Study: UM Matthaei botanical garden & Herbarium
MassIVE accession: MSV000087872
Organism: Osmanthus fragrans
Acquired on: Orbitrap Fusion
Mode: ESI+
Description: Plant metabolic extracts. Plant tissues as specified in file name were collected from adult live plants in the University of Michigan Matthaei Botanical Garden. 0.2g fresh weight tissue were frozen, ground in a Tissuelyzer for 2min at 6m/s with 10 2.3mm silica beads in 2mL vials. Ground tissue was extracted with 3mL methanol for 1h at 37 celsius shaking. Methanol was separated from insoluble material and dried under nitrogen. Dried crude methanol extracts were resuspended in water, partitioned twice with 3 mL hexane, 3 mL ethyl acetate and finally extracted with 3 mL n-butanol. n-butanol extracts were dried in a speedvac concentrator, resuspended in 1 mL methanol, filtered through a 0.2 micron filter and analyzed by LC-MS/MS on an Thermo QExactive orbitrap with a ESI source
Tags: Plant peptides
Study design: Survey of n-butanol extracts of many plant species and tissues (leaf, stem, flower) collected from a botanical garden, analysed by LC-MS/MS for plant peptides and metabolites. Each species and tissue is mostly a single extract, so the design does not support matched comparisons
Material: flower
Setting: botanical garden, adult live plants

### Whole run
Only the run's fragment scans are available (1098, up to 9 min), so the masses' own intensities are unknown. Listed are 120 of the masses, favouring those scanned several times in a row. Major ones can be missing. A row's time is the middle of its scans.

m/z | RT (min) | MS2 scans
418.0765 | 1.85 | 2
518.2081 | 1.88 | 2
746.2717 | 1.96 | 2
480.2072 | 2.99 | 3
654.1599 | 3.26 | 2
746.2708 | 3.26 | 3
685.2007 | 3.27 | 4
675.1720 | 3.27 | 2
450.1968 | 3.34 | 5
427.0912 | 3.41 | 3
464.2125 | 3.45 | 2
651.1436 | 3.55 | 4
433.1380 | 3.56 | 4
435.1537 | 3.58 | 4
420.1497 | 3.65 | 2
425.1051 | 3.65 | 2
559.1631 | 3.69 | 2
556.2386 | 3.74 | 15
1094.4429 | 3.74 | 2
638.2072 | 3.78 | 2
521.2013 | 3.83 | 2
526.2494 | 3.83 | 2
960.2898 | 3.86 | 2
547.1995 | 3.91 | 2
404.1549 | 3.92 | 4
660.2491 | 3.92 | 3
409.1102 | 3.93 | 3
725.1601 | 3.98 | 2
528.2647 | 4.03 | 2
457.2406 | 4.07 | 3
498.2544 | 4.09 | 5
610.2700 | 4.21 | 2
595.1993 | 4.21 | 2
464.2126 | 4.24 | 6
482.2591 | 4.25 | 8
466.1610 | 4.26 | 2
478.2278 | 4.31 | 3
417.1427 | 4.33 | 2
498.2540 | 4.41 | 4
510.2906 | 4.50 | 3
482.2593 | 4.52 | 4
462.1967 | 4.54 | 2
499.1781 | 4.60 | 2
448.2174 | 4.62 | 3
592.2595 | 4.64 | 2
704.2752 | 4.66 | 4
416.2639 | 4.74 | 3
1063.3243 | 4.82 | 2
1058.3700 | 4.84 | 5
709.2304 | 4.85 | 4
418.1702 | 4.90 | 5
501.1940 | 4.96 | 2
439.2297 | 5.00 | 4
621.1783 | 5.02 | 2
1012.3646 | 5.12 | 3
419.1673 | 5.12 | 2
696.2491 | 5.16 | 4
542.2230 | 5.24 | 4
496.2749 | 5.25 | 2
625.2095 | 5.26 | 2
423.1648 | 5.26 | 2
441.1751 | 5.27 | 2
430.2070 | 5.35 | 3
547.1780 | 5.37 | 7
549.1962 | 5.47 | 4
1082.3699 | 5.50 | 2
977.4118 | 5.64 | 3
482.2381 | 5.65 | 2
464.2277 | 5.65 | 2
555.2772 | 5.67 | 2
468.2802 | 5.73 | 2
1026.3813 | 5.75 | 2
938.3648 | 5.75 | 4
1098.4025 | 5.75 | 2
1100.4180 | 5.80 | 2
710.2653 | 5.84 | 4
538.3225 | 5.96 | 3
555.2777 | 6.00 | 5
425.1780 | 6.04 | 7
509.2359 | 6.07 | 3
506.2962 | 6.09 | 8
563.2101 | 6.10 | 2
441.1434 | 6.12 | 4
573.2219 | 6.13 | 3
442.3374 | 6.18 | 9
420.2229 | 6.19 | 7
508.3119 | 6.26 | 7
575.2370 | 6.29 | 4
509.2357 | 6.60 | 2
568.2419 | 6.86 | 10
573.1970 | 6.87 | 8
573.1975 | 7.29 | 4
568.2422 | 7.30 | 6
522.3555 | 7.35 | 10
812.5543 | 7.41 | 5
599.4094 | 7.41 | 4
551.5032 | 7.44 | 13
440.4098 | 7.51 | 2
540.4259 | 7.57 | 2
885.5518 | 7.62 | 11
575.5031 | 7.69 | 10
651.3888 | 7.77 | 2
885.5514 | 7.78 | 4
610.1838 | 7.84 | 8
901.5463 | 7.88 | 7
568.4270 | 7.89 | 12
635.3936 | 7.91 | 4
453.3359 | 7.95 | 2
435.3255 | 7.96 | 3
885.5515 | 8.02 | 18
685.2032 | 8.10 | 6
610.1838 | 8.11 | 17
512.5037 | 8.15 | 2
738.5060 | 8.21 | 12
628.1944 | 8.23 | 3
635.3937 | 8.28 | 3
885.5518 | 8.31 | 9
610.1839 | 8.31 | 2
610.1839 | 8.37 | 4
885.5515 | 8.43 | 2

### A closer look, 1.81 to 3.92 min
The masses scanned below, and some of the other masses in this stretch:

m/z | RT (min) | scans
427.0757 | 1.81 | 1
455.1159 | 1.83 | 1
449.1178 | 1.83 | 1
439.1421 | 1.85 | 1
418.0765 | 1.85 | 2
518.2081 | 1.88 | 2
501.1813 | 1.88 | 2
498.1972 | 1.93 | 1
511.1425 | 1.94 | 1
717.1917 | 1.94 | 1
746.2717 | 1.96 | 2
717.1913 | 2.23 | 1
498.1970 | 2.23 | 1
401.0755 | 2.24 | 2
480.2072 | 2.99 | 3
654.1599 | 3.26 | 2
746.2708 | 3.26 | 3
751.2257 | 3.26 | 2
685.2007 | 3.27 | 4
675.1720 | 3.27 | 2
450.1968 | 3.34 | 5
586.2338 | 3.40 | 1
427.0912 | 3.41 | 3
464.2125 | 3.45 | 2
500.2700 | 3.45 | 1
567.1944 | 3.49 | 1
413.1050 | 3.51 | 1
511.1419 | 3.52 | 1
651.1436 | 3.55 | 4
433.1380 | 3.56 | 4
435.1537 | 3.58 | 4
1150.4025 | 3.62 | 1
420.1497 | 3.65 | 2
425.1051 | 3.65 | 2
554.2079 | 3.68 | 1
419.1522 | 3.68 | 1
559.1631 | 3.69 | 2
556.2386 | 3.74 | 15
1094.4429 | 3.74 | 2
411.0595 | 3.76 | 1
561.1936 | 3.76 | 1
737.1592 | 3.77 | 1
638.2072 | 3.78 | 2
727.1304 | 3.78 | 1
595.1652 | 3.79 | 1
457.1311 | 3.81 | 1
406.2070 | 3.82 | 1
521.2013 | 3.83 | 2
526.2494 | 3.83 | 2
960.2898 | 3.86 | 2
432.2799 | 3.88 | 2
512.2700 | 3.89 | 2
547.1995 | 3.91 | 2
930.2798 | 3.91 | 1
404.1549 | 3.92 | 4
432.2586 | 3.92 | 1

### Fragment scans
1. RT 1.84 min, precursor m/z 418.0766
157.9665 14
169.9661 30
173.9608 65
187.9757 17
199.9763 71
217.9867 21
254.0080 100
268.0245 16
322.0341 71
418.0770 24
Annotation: Likely iron adduct ion: FeC12H26O12+. (p = 0.80)

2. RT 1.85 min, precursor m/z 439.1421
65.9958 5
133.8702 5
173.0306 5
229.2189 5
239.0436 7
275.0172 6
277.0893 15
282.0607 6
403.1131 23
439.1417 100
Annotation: The ion is C15H28NaO13+. Another ion of the same compound would help confirm this.

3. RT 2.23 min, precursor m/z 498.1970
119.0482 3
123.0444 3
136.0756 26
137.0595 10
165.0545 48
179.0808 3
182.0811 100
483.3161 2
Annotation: Tentative composition C23H32NO11+. (p = 0.53).
Annotated peaks: 136.0756 = C8H10NO+; 137.0595 = C8H9O2+; 165.0545 = C9H9O3+; 182.0811 = C9H12NO3+

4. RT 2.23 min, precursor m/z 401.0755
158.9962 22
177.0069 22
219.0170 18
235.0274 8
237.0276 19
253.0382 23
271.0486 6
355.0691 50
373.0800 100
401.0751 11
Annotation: Precursor loses CO to 373.0800, CH2O2 to 355.0691.

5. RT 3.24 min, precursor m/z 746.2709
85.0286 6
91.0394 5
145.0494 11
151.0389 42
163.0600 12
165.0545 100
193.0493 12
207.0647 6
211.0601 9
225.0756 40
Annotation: The ion is C29H48NO21+. (p = 0.99). Class: Prenol lipids.
Annotated peaks: 85.0286 = C4H5O2+; 91.0394 = C3H7O3+; 145.0494 = C6H9O4+; 151.0389 = C8H7O3+; 163.0600 = C6H11O5+; 165.0545 = C9H9O3+; 193.0493 = C10H9O4+; 207.0647 = C11H11O4+; 211.0601 = C10H11O5+; 225.0756 = C11H13O5+

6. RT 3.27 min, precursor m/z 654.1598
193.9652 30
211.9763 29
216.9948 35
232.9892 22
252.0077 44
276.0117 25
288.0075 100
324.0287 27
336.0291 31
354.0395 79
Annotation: Candidate ion formulas, none certain: C27H32N3O14S+, score 0.51. If right, neutral C27H31N3O14S, [M+H]+.

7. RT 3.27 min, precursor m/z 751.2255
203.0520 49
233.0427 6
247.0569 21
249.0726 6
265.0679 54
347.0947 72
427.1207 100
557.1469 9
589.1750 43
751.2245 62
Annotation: Likely formula C29H44O21 ([M+Na]+, ion C29H44NaO21+). (p = 0.96).
Annotated peaks: 203.0520 = C6H12NaO6+; 233.0427 = C10H10NaO5+; 247.0569 = C11H12NaO5+; 249.0726 = C11H14NaO5+; 265.0679 = C11H14NaO6+; 347.0947 = C12H20NaO10+; 427.1207 = C17H24NaO11+; 557.1469 = C22H30NaO15+; 751.2245 = precursor

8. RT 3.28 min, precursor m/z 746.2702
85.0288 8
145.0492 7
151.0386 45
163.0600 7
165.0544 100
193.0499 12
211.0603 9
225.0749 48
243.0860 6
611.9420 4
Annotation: Elutes with scan 7, and together they fit one molecule, C29H44O21, as [M+Na]+ there and [M+NH4]+ here. So this ion is probably C29H48NO21+.
Annotated peaks: 85.0288 = C4H5O2+; 145.0492 = C6H9O4+; 151.0386 = C8H7O3+; 163.0600 = C6H11O5+; 165.0544 = C9H9O3+; 193.0499 = C10H9O4+; 211.0603 = C10H11O5+; 225.0749 = C11H13O5+; 243.0860 = C11H15O6+

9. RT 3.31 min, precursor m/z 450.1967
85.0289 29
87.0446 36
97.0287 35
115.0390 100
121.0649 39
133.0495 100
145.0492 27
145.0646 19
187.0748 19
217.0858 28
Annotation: [M+NH4]+ of C19H28O11: osmanthuside H, OCC1(O)COC(OCC2OC(OCCc3ccc(O)cc3)C(O)C(O)C2O)C1O, or an isomer much like it. (p = 0.92). Class: Phenols.
Annotated peaks: 85.0289 = C4H5O2+; 87.0446 = C4H7O2+; 97.0287 = C5H5O2+; 115.0390 = C5H7O3+; 121.0649 = C8H9O+; 133.0495 = C5H9O4+; 145.0492 = C6H9O4+; 145.0646 = C10H9O+; 187.0748 = C12H11O2+; 217.0858 = C13H13O3+

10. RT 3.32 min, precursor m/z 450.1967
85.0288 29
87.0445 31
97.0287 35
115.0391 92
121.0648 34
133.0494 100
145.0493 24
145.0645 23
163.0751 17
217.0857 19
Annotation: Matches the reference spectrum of osmanthuside H. Formula C19H28O11, ion [M+NH4]+, structure OCC1(O)COC(OCC2OC(OCCc3ccc(O)cc3)C(O)C(O)C2O)C1O. Ambiguous: Darendoside A (OCC1OC(OCCc2ccc(O)cc2)C(OC2OCC(O)(CO)C2O)C(O)C1O) fits too. Class: Organic oxygen compounds > Organooxygen compounds.
Annotated peaks: 85.0288 = C4H5O2+; 87.0445 = C4H7O2+; 97.0287 = C5H5O2+; 115.0391 = C5H7O3+; 121.0648 = C8H9O+; 133.0494 = C5H9O4+; 145.0493 = C6H9O4+; 145.0645 = C10H9O+; 163.0751 = C10H11O2+; 217.0857 = C13H13O3+

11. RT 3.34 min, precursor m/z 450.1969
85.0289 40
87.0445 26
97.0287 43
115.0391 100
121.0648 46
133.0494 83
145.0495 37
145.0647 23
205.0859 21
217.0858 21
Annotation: Neutral formula C19H28O11 ([M+NH4]+); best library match osmanthuside H, SMILES OCC1(O)COC(OCC2OC(OCCc3ccc(O)cc3)C(O)C(O)C2O)C1O. The spectrum does not separate it from Darendoside A (OCC1OC(OCCc2ccc(O)cc2)C(OC2OCC(O)(CO)C2O)C(O)C1O). (Organooxygen compounds).
Annotated peaks: 85.0289 = C4H5O2+; 87.0445 = C4H7O2+; 97.0287 = C5H5O2+; 115.0391 = C5H7O3+; 121.0648 = C8H9O+; 133.0494 = C5H9O4+; 145.0495 = C6H9O4+; 145.0647 = C10H9O+; 205.0859 = C12H13O3+; 217.0858 = C13H13O3+

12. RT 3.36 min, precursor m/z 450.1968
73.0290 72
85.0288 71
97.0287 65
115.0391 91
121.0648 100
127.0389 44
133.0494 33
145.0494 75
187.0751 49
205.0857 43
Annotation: [M+NH4]+ of C19H28O11; a weak lead is OCC1OC(OCCc2ccc(O)cc2)C(OC2OCC(O)C(O)C2O)C(O)C1O or something close to it. (p = 0.52). Class: Organooxygen compounds.
Annotated peaks: 73.0290 = C3H5O2+; 85.0288 = C4H5O2+; 97.0287 = C5H5O2+; 115.0391 = C5H7O3+; 121.0648 = C8H9O+; 127.0389 = C6H7O3+; 133.0494 = C5H9O4+; 145.0494 = C6H9O4+; 187.0751 = C12H11O2+; 205.0857 = C12H13O3+
Structure candidates for C19H28O11 [M+NH4]+, most likely first: OCC1OC(OCCc2ccc(O)cc2)C(OC2OCC(O)C(O)C2O)C(O)C1O 29%; OCCc1ccc(OC2OC(COC3OCC(O)C(O)C3O)C(O)C(O)C2O)cc1 9%; Oc1ccc(CCOC2OC(COC3OCC(O)C(O)C3O)C(O)C(O)C2O)cc1 8%; Darendoside A, OCC1OC(OCCc2ccc(O)cc2)C(OC2OCC(O)(CO)C2O)C(O)C1O 3%; none of these 51%

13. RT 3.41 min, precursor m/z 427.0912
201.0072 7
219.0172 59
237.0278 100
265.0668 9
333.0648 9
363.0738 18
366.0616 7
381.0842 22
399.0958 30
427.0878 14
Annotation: Likely metal adduct ion. (p = 0.66)

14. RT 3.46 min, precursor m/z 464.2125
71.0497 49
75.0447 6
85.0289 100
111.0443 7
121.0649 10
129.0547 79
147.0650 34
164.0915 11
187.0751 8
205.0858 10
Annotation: Likely formula C20H30O11 ([M+NH4]+, ion C20H34NO11+). (p = 1.00).
Annotated peaks: 71.0497 = C4H7O+; 75.0447 = C3H7O2+; 85.0289 = C4H5O2+; 111.0443 = C6H7O2+; 121.0649 = C8H9O+; 129.0547 = C6H9O3+; 147.0650 = C6H11O4+; 164.0915 = C6H14NO4+; 187.0751 = C12H11O2+; 205.0858 = C12H13O3+
Structure candidates for C20H30O11 [M+NH4]+, most likely first: crosatoside B, CC1OC(OC2C(OCCc3ccc(O)cc3)OC(CO)C(O)C2O)C(O)C(O)C1O 8%; CC1OC(OCC2OC(Oc3ccc(CCO)cc3)C(O)C(O)C2O)C(O)C(O)C1O 7%; CC1OC(OCC2OC(OCCc3ccc(O)cc3)C(O)C(O)C2O)C(O)C(O)C1O 5%; none of these 80%

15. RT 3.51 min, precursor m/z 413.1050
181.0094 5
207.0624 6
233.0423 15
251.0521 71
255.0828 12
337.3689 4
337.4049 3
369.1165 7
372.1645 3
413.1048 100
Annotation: Likely formula C16H22O11 ([M+Na]+, ion C16H22NaO11+). A better scan would help confirm this. (p = 0.89).
Annotated peaks: 207.0624 = C9H12NaO4+; 233.0423 = C10H10NaO5+; 251.0521 = C10H12NaO6+; 255.0828 = C10H16NaO6+; 369.1165 = C15H22NaO9+ loss of CO2; 413.1048 = precursor
Structure candidates for C16H22O11 [M+Na]+, most likely first: Secologanoside 7-methyl ester, C=CC1C(OC2OC(CO)C(O)C(O)C2O)OC=C(C(=O)O)C1CC(=O)O 24%; Deacetylasperulosidic acid, O=C(O)C1=COC(OC2OC(CO)C(O)C(O)C2O)C2C(CO)=CC(O)C12 8%; none of these 68%

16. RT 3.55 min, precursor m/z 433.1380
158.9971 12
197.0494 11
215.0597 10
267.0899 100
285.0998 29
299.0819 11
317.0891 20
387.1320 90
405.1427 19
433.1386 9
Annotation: Likely metal adduct ion. (p = 0.78)

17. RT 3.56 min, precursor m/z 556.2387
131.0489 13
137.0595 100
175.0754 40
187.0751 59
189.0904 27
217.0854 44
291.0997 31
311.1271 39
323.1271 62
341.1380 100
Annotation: [M+NH4]+ of C26H34O12: COc1cc(C(O)C2COC(c3ccc(OC4OC(CO)C(O)C(O)C4O)c(OC)c3)C2CO)ccc1O, or an isomer much like it. (p = 0.94).
Annotated peaks: 131.0489 = C9H7O+; 137.0595 = C8H9O2+; 175.0754 = C11H11O2+; 187.0751 = C12H11O2+; 189.0904 = C12H13O2+; 217.0854 = C13H13O3+
Structure candidates for C26H34O12 [M+NH4]+, most likely first: olivil 4-O-glucopyranoside, COc1cc(CC2(O)COC(c3ccc(OC4OC(CO)C(O)C(O)C4O)c(OC)c3)C2CO)ccc1O 8%; COc1cc(C(O)C2COC(c3ccc(OC4OC(CO)C(O)C(O)C4O)c(OC)c3)C2CO)ccc1O 8%; Olivil 4'-O-glucoside, COc1cc(C2OCC(O)(Cc3ccc(OC4OC(CO)C(O)C(O)C4O)c(OC)c3)C2CO)ccc1O 6%; COc1cc2c(cc1O)CC(O)(CO)C(CO)C2c1ccc(OC2OC(CO)C(O)C(O)C2O)c(OC)c1 5%; Tanegoside (Not validated), COc1cc(C2OCC(C(OC3OC(CO)C(O)C(O)C3O)c3ccc(O)c(OC)c3)C2CO)ccc1O 4%; none of these 69%

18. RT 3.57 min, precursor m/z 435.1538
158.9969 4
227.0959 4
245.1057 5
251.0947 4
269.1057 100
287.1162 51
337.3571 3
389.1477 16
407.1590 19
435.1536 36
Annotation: Likely metal adduct ion. (p = 0.74)

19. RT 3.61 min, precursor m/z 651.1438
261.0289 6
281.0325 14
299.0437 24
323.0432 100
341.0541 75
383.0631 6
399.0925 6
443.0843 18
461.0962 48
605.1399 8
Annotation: Tentative composition C27H30NaO17+. What was isolated is the M+2 isotope of that ion.

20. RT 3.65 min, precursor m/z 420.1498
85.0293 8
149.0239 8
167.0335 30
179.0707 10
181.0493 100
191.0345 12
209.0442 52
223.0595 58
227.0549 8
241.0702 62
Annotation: Likely formula C17H22O11 ([M+NH4]+, ion C17H26NO11+). (p = 0.99).
Annotated peaks: 85.0293 = C4H5O2+; 149.0239 = C8H5O3+; 167.0335 = C8H7O4+; 179.0707 = C10H11O3+; 181.0493 = C9H9O4+; 191.0345 = C10H7O4+; 209.0442 = C10H9O5+; 223.0595 = C11H11O5+; 227.0549 = C10H11O6+; 241.0702 = C11H13O6+

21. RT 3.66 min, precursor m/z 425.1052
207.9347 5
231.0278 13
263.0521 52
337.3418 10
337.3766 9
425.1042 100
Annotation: Elutes with scan 20, and together they fit one molecule, C17H22O11, as [M+NH4]+ there and [M+Na]+ here. The ion is then C17H22NaO11+.
Annotated peaks: 231.0278 = C12H7O5+; 263.0521 = C11H12NaO6+; 425.1042 = precursor
Structure candidates for C17H22O11 [M+Na]+, most likely first: COC(=O)C1=COC(OC2OC(CO)C(O)C(O)C2O)C2C1C=CC2(O)C=O 7%; 10-methylixoside, COC(=O)C1=CCC2C(C(=O)O)=COC(OC3OC(CO)C(O)C(O)C3O)C12 4%; COC(=O)C1=COC(OC2OC(CO)C(O)C(O)C2O)C2C(CO)=CC(=O)C12 (in silico) 3%; none of these 86%

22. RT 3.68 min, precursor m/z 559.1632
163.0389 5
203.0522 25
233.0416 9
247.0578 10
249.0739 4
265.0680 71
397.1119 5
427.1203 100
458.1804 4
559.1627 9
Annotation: Likely formula C22H32O15 ([M+Na]+, ion C22H32NaO15+). (p = 0.97).
Annotated peaks: 163.0389 = C9H7O3+; 203.0522 = C6H12NaO6+; 233.0416 = C10H10NaO5+; 247.0578 = C11H12NaO5+; 249.0739 = C11H14NaO5+; 265.0680 = C11H14NaO6+; 397.1119 = C18H21O10+; 427.1203 = C17H24NaO11+; 559.1627 = precursor
Structure candidates for C22H32O15 [M+Na]+, most likely first: COC(=O)C1=COC(OC2OC(CO)C(O)C(O)C2O)C2C1C=CC2(O)COC1OCC(O)C(O)C1O (in silico) 7%; COC(=O)C1=COC(OC2OC(CO)C(O)C(O)C2O)C2C(C)CC(=O)C12OC1OCC(O)C(O)C1O (in silico) 4%; COC(=O)C1=COC(OC2OC(CO)C(O)C(O)C2O)C2C1C(OC1OCC(O)C(O)C1O)C1OC12C (in silico) 3%; COC(=O)C1=COC(OC2OC(CO)C(O)C(O)C2O)C2C1C=CC2(CO)OC1OCC(O)C(O)C1O (in silico) 3%; none of these 83%

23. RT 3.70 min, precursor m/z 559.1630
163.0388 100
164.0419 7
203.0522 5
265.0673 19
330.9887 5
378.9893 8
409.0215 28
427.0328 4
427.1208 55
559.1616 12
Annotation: Tentative composition C22H32NaO15+. (p = 0.55).
Annotated peaks: 163.0388 = C9H7O3+; 203.0522 = C6H12NaO6+; 265.0673 = C11H14NaO6+; 409.0215 = C11H14NaO15+; 427.1208 = C17H24NaO11+; 559.1616 = precursor

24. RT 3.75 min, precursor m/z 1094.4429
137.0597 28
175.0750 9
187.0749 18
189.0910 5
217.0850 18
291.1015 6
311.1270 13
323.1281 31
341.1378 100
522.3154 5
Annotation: Comes out with scan 17, and together they fit one molecule, C26H34O12, as [M+NH4]+ there and [2M+NH4]+ here. The ion is then C52H72NO24+.
Annotated peaks: 137.0597 = C8H9O2+; 175.0750 = C11H11O2+; 187.0749 = C12H11O2+; 189.0910 = C12H13O2+; 217.0850 = C13H13O3+; 291.1015 = C19H15O3+; 311.1270 = C19H19O4+; 323.1281 = C20H19O4+; 341.1378 = C20H21O5+

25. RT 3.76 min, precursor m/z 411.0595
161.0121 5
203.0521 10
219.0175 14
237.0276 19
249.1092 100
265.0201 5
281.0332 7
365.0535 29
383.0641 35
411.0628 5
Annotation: Precursor loses CO to 383.0641, CH2O2 to 365.0535.

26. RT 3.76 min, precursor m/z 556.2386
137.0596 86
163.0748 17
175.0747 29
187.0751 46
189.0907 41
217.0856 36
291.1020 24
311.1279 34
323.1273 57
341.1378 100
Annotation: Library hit: C1(c2ccc(OC3OC(CO)C(O)C(O)C3O)c(OC)c2)OCC(C(O)c2ccc(O)c(OC)c2)C1CO; C26H34O12; [M+NH4]+. Could also be olivil 4-O-glucopyranoside (COc1cc(CC2(O)COC(c3ccc(OC4OC(CO)C(O)C(O)C4O)c(OC)c3)C2CO)ccc1O).
Annotated peaks: 137.0596 = C8H9O2+; 163.0748 = C10H11O2+; 175.0747 = C11H11O2+; 187.0751 = C12H11O2+; 189.0907 = C12H13O2+; 217.0856 = C13H13O3+; 291.1020 = C19H15O3+

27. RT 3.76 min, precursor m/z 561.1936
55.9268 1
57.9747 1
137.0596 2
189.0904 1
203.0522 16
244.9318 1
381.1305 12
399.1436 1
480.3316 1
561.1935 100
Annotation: This mass peaks at the same time as that of scan 17, and together they fit one molecule, C26H34O12, as [M+NH4]+ there and [M+Na]+ here. Going by this scan only: Likely Tanegoside (Not validated), COc1cc(C2OCC(C(OC3OC(CO)C(O)C(O)C3O)c3ccc(O)c(OC)c3)C2CO)ccc1O or a close isomer (C26H34O12, [M+Na]+). (p = 0.84). Class: Lignan glycosides.
Annotated peaks: 137.0596 = C8H9O2+; 189.0904 = C12H13O2+; 203.0522 = C6H12NaO6+; 381.1305 = C20H22NaO6+; 399.1436 = C22H23O7+; 561.1935 = precursor
Structure candidates for C26H34O12 [M+Na]+, most likely first: Tanegoside (Not validated), COc1cc(C2OCC(C(OC3OC(CO)C(O)C(O)C3O)c3ccc(O)c(OC)c3)C2CO)ccc1O 18%; none of these 82%

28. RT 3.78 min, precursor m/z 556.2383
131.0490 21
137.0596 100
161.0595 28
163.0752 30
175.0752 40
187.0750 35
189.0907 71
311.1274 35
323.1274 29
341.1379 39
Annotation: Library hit: OC1C(CO)OC(Oc2ccc(C3OCC(C(O)c4ccc(O)c(OC)c4)C3CO)cc2OC)C(O)C1O; C26H34O12; [M+NH4]+. Isomers are not excluded. Belongs to Lignan glycosides.
Annotated peaks: 137.0596 = C8H9O2+; 163.0752 = C10H11O2+; 175.0752 = C11H11O2+; 187.0750 = C12H11O2+; 189.0907 = C12H13O2+

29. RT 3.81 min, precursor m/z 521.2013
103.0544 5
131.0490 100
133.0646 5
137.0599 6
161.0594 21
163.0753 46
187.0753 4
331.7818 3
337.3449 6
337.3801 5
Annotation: The ion is C26H33O11+. (p = 1.00).
Annotated peaks: 103.0544 = C8H7+; 131.0490 = C9H7O+; 133.0646 = C9H9O+; 137.0599 = C8H9O2+; 161.0594 = C10H9O2+; 163.0753 = C10H11O2+

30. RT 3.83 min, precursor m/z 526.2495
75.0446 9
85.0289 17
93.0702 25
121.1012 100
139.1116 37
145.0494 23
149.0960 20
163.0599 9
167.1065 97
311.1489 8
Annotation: [M+NH4]+ of C22H36O13; a weak lead is CC(=CCOC1OC(CO)C(O)C(O)C1O)CCC=C(C)C(=O)OC1OC(CO)C(O)C(O)C1O or something close to it. (p = 0.51).
Annotated peaks: 75.0446 = C3H7O2+; 85.0289 = C4H5O2+; 93.0702 = C7H9+; 121.1012 = C9H13+; 139.1116 = C9H15O+; 145.0494 = C6H9O4+; 149.0960 = C10H13O+; 163.0599 = C6H11O5+; 167.1065 = C10H15O2+
Structure candidates for C22H36O13 [M+NH4]+, most likely first: CC(=CCOC1OC(CO)C(O)C(O)C1O)CCC=C(C)C(=O)OC1OC(CO)C(O)C(O)C1O 20%; 6-O-Oleuropeoylsucrose, CC(C)(O)C1CC=C(C(=O)OCC2OC(OC3(CO)OC(CO)C(O)C3O)C(O)C(O)C2O)CC1 3%; none of these 77%

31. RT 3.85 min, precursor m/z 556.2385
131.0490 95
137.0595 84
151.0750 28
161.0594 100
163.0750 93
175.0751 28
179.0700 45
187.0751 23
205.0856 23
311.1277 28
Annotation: [M+NH4]+ of C26H34O12; a weak lead is COc1cc(C(OC2OC(CO)C(O)C(O)C2O)C(CO)Oc2ccc(C=CCO)cc2OC)ccc1O or something close to it. (p = 0.53).
Annotated peaks: 131.0490 = C9H7O+; 137.0595 = C8H9O2+; 151.0750 = C9H11O2+; 161.0594 = C10H9O2+; 163.0750 = C10H11O2+; 175.0751 = C11H11O2+; 179.0700 = C10H11O3+; 187.0751 = C12H11O2+; 205.0856 = C12H13O3+

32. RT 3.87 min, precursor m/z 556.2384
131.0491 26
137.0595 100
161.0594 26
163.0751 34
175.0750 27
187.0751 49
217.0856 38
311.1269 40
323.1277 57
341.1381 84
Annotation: [M+NH4]+ of C26H34O12: COc1cc(C(O)C2COC(c3ccc(OC4OC(CO)C(O)C(O)C4O)c(OC)c3)C2CO)ccc1O, or an isomer much like it. (p = 0.92). Class: Lignan glycosides.
Annotated peaks: 131.0491 = C9H7O+; 137.0595 = C8H9O2+; 161.0594 = C10H9O2+; 163.0751 = C10H11O2+; 175.0750 = C11H11O2+; 187.0751 = C12H11O2+; 217.0856 = C13H13O3+
Structure candidates for C26H34O12 [M+NH4]+, most likely first: olivil 4-O-glucopyranoside, COc1cc(CC2(O)COC(c3ccc(OC4OC(CO)C(O)C(O)C4O)c(OC)c3)C2CO)ccc1O 8%; COc1cc(C(O)C2COC(c3ccc(OC4OC(CO)C(O)C(O)C4O)c(OC)c3)C2CO)ccc1O 8%; Olivil 4'-O-glucoside, COc1cc(C2OCC(O)(Cc3ccc(OC4OC(CO)C(O)C(O)C4O)c(OC)c3)C2CO)ccc1O 6%; COc1cc2c(cc1O)CC(O)(CO)C(CO)C2c1ccc(OC2OC(CO)C(O)C(O)C2O)c(OC)c1 5%; Tanegoside (Not validated), COc1cc(C2OCC(C(OC3OC(CO)C(O)C(O)C3O)c3ccc(O)c(OC)c3)C2CO)ccc1O 4%; none of these 69%

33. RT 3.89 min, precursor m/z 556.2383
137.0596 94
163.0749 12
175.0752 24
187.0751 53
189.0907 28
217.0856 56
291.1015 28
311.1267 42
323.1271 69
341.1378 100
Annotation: The ion is C26H38NO12+. (p = 1.00).
Annotated peaks: 137.0596 = C8H9O2+; 163.0749 = C10H11O2+; 175.0752 = C11H11O2+; 187.0751 = C12H11O2+; 189.0907 = C12H13O2+; 217.0856 = C13H13O3+; 291.1015 = C19H15O3+

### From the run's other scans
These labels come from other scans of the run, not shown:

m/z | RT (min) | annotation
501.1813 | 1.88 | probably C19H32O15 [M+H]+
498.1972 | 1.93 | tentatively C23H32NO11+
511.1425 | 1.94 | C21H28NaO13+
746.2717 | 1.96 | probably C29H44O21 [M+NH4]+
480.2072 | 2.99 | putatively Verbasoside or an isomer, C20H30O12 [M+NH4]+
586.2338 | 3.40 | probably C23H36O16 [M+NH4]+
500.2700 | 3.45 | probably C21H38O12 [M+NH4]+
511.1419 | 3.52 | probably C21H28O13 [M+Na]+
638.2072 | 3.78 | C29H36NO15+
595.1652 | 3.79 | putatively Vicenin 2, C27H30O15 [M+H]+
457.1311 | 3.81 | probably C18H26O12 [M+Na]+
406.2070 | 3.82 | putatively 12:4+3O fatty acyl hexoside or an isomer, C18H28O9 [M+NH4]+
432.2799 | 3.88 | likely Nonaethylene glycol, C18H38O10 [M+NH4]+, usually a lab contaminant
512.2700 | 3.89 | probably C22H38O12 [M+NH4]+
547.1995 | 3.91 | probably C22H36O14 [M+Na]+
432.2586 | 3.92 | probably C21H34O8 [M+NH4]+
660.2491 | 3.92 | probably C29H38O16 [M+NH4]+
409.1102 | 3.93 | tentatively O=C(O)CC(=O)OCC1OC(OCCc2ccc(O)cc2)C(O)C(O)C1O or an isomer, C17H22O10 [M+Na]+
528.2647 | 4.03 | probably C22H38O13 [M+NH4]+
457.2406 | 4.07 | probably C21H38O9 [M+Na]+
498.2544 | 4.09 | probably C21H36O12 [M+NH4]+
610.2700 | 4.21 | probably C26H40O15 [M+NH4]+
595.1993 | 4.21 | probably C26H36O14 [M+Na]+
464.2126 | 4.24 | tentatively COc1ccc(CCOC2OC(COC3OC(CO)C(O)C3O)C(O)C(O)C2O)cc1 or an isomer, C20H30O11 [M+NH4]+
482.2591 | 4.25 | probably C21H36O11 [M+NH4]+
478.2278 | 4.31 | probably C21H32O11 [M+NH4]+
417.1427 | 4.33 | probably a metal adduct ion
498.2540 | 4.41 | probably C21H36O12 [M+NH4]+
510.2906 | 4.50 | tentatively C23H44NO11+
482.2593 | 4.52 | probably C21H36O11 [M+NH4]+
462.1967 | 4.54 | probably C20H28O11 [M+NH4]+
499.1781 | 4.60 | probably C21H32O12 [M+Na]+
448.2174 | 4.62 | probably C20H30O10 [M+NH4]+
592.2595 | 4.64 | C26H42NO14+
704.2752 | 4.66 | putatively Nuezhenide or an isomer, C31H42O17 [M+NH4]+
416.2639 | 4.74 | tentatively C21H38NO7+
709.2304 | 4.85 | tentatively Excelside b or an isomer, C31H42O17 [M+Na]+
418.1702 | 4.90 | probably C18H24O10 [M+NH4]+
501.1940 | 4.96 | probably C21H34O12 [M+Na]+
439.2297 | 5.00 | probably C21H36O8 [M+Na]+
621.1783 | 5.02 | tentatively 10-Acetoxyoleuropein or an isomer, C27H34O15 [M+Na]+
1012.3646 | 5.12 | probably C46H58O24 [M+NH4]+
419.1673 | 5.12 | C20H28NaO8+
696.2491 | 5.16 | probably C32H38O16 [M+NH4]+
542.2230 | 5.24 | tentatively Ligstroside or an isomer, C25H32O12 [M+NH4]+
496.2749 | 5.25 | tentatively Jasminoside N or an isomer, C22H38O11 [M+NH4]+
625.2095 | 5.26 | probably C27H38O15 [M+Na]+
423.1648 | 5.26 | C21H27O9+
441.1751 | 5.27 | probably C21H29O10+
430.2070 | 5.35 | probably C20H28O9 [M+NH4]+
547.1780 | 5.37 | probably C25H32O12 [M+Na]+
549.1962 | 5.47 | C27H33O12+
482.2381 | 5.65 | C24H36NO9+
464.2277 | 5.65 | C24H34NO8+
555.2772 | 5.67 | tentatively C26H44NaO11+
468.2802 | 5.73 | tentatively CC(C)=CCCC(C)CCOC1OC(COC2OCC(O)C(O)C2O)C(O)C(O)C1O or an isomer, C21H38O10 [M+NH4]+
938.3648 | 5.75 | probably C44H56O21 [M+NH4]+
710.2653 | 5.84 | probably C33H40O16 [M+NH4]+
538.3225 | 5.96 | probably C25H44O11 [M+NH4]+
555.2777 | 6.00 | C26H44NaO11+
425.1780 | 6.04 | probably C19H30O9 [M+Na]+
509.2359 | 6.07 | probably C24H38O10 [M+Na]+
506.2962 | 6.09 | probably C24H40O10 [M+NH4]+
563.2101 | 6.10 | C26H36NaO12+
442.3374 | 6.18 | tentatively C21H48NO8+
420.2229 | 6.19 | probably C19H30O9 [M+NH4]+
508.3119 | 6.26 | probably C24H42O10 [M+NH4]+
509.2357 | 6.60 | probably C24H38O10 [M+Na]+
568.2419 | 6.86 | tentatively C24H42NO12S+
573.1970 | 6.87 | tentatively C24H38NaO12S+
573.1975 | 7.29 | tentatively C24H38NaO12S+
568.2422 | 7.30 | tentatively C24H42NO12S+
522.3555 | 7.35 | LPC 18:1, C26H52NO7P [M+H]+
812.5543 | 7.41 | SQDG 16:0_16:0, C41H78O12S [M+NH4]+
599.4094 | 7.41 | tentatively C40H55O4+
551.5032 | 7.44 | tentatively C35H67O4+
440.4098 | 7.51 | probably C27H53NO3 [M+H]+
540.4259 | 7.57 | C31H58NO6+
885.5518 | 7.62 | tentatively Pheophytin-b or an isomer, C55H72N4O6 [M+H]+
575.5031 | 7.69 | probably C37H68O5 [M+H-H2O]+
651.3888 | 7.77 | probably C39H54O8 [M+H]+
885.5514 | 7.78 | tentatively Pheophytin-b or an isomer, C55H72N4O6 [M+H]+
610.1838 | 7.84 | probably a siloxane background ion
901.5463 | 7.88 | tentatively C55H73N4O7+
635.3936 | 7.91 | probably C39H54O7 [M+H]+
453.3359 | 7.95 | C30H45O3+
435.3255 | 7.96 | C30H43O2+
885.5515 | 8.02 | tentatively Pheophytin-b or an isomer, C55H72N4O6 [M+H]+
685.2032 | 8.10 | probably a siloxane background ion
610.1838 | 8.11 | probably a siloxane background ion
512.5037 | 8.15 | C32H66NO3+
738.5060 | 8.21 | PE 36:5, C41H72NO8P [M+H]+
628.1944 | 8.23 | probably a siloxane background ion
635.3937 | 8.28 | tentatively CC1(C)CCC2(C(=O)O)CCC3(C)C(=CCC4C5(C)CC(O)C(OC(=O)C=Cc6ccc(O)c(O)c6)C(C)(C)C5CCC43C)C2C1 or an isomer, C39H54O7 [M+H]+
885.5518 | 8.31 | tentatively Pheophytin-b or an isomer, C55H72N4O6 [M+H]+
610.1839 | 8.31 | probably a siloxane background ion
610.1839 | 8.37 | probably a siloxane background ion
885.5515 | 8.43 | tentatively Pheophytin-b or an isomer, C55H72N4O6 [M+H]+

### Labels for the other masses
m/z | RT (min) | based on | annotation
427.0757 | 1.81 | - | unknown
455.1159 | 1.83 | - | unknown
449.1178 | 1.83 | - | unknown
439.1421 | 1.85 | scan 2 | probably C15H28NaO13+
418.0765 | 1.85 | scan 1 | probably an iron adduct ion
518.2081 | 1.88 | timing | probably [M+NH4]+ of the molecule that gives 501.1813 (C19H32O15)
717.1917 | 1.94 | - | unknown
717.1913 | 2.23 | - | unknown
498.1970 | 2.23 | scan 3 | tentatively C23H32NO11+
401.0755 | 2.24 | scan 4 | unknown
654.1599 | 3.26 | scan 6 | unknown
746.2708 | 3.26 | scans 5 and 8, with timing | probably [M+NH4]+ of the molecule that gives 751.2257 (C29H44O21)
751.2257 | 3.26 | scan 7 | probably C29H44O21 [M+Na]+
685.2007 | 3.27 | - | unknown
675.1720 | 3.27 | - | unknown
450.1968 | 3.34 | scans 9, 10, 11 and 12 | osmanthuside H or an isomer, C19H28O11 [M+NH4]+
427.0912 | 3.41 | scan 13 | probably a metal adduct ion
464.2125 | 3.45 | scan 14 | probably C20H30O11 [M+NH4]+
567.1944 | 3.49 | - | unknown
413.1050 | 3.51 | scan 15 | probably C16H22O11 [M+Na]+
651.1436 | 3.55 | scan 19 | perhaps an isotope peak of C27H30NaO17+
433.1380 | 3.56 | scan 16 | probably a metal adduct ion
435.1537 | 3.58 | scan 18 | probably a metal adduct ion
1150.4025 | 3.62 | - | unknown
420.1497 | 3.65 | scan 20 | probably C17H22O11 [M+NH4]+
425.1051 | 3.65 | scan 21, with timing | probably [M+Na]+ of the molecule that gives 420.1497 (C17H22O11)
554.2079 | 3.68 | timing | probably [M+NH4]+ of the molecule that gives 559.1631 (C22H32O15)
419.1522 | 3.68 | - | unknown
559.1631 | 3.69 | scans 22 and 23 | probably C22H32O15 [M+Na]+
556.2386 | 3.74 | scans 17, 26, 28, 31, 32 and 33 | COc1cc(C(O)C2COC(c3ccc(OC4OC(CO)C(O)C(O)C4O)c(OC)c3)C2CO)ccc1O or an isomer, C26H34O12 [M+NH4]+
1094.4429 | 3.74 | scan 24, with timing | probably [2M+NH4]+ of the molecule that gives 556.2386 (C26H34O12)
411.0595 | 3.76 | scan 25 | unknown
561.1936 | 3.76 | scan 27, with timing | likely Tanegoside (Not validated) or an isomer, C26H34O12 [M+Na]+, though it may just be [M+Na]+ of the molecule that gives 556.2386 (C26H34O12)
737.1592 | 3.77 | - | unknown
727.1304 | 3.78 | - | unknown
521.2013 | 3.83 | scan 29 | C26H33O11+
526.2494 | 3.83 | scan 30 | tentatively CC(=CCOC1OC(CO)C(O)C(O)C1O)CCC=C(C)C(=O)OC1OC(CO)C(O)C(O)C1O or an isomer, C22H36O13 [M+NH4]+
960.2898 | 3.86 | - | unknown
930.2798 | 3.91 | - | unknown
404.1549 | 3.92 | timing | probably [M+NH4]+ of the molecule that gives 409.1102 (C17H22O10)
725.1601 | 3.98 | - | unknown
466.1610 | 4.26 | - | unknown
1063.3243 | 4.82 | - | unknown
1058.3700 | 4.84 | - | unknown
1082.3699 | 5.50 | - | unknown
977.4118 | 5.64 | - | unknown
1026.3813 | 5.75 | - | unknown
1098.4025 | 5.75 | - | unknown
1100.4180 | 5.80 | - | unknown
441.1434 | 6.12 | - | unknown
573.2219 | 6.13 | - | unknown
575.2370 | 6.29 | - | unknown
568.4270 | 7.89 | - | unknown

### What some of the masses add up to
- At 1.88 min, 2 masses probably come from one molecule, C19H32O15: 501.1813 [M+H]+ and 518.2081 [M+NH4]+.
- At 3.26 min, 2 masses probably come from one molecule, C29H44O21: 751.2257 [M+Na]+ and 746.2708 [M+NH4]+.
- At 3.65 min, 2 masses probably come from one molecule, C17H22O11: 420.1497 [M+NH4]+ and 425.1051 [M+Na]+.
- At 3.69 min, 2 masses probably come from one molecule, C22H32O15: 559.1631 [M+Na]+ and 554.2079 [M+NH4]+.
- At 3.74 min, 2 masses probably come from one molecule, COc1cc(C(O)C2COC(c3ccc(OC4OC(CO)C(O)C(O)C4O)c(OC)c3)C2CO)ccc1O or an isomer (C26H34O12): 556.2386 [M+NH4]+ and 1094.4429 [2M+NH4]+.
- At 3.93 min, 2 masses probably come from one molecule, tentatively O=C(O)CC(=O)OCC1OC(OCCc2ccc(O)cc2)C(O)C(O)C1O or an isomer (C17H22O10): 409.1102 [M+Na]+ and 404.1549 [M+NH4]+.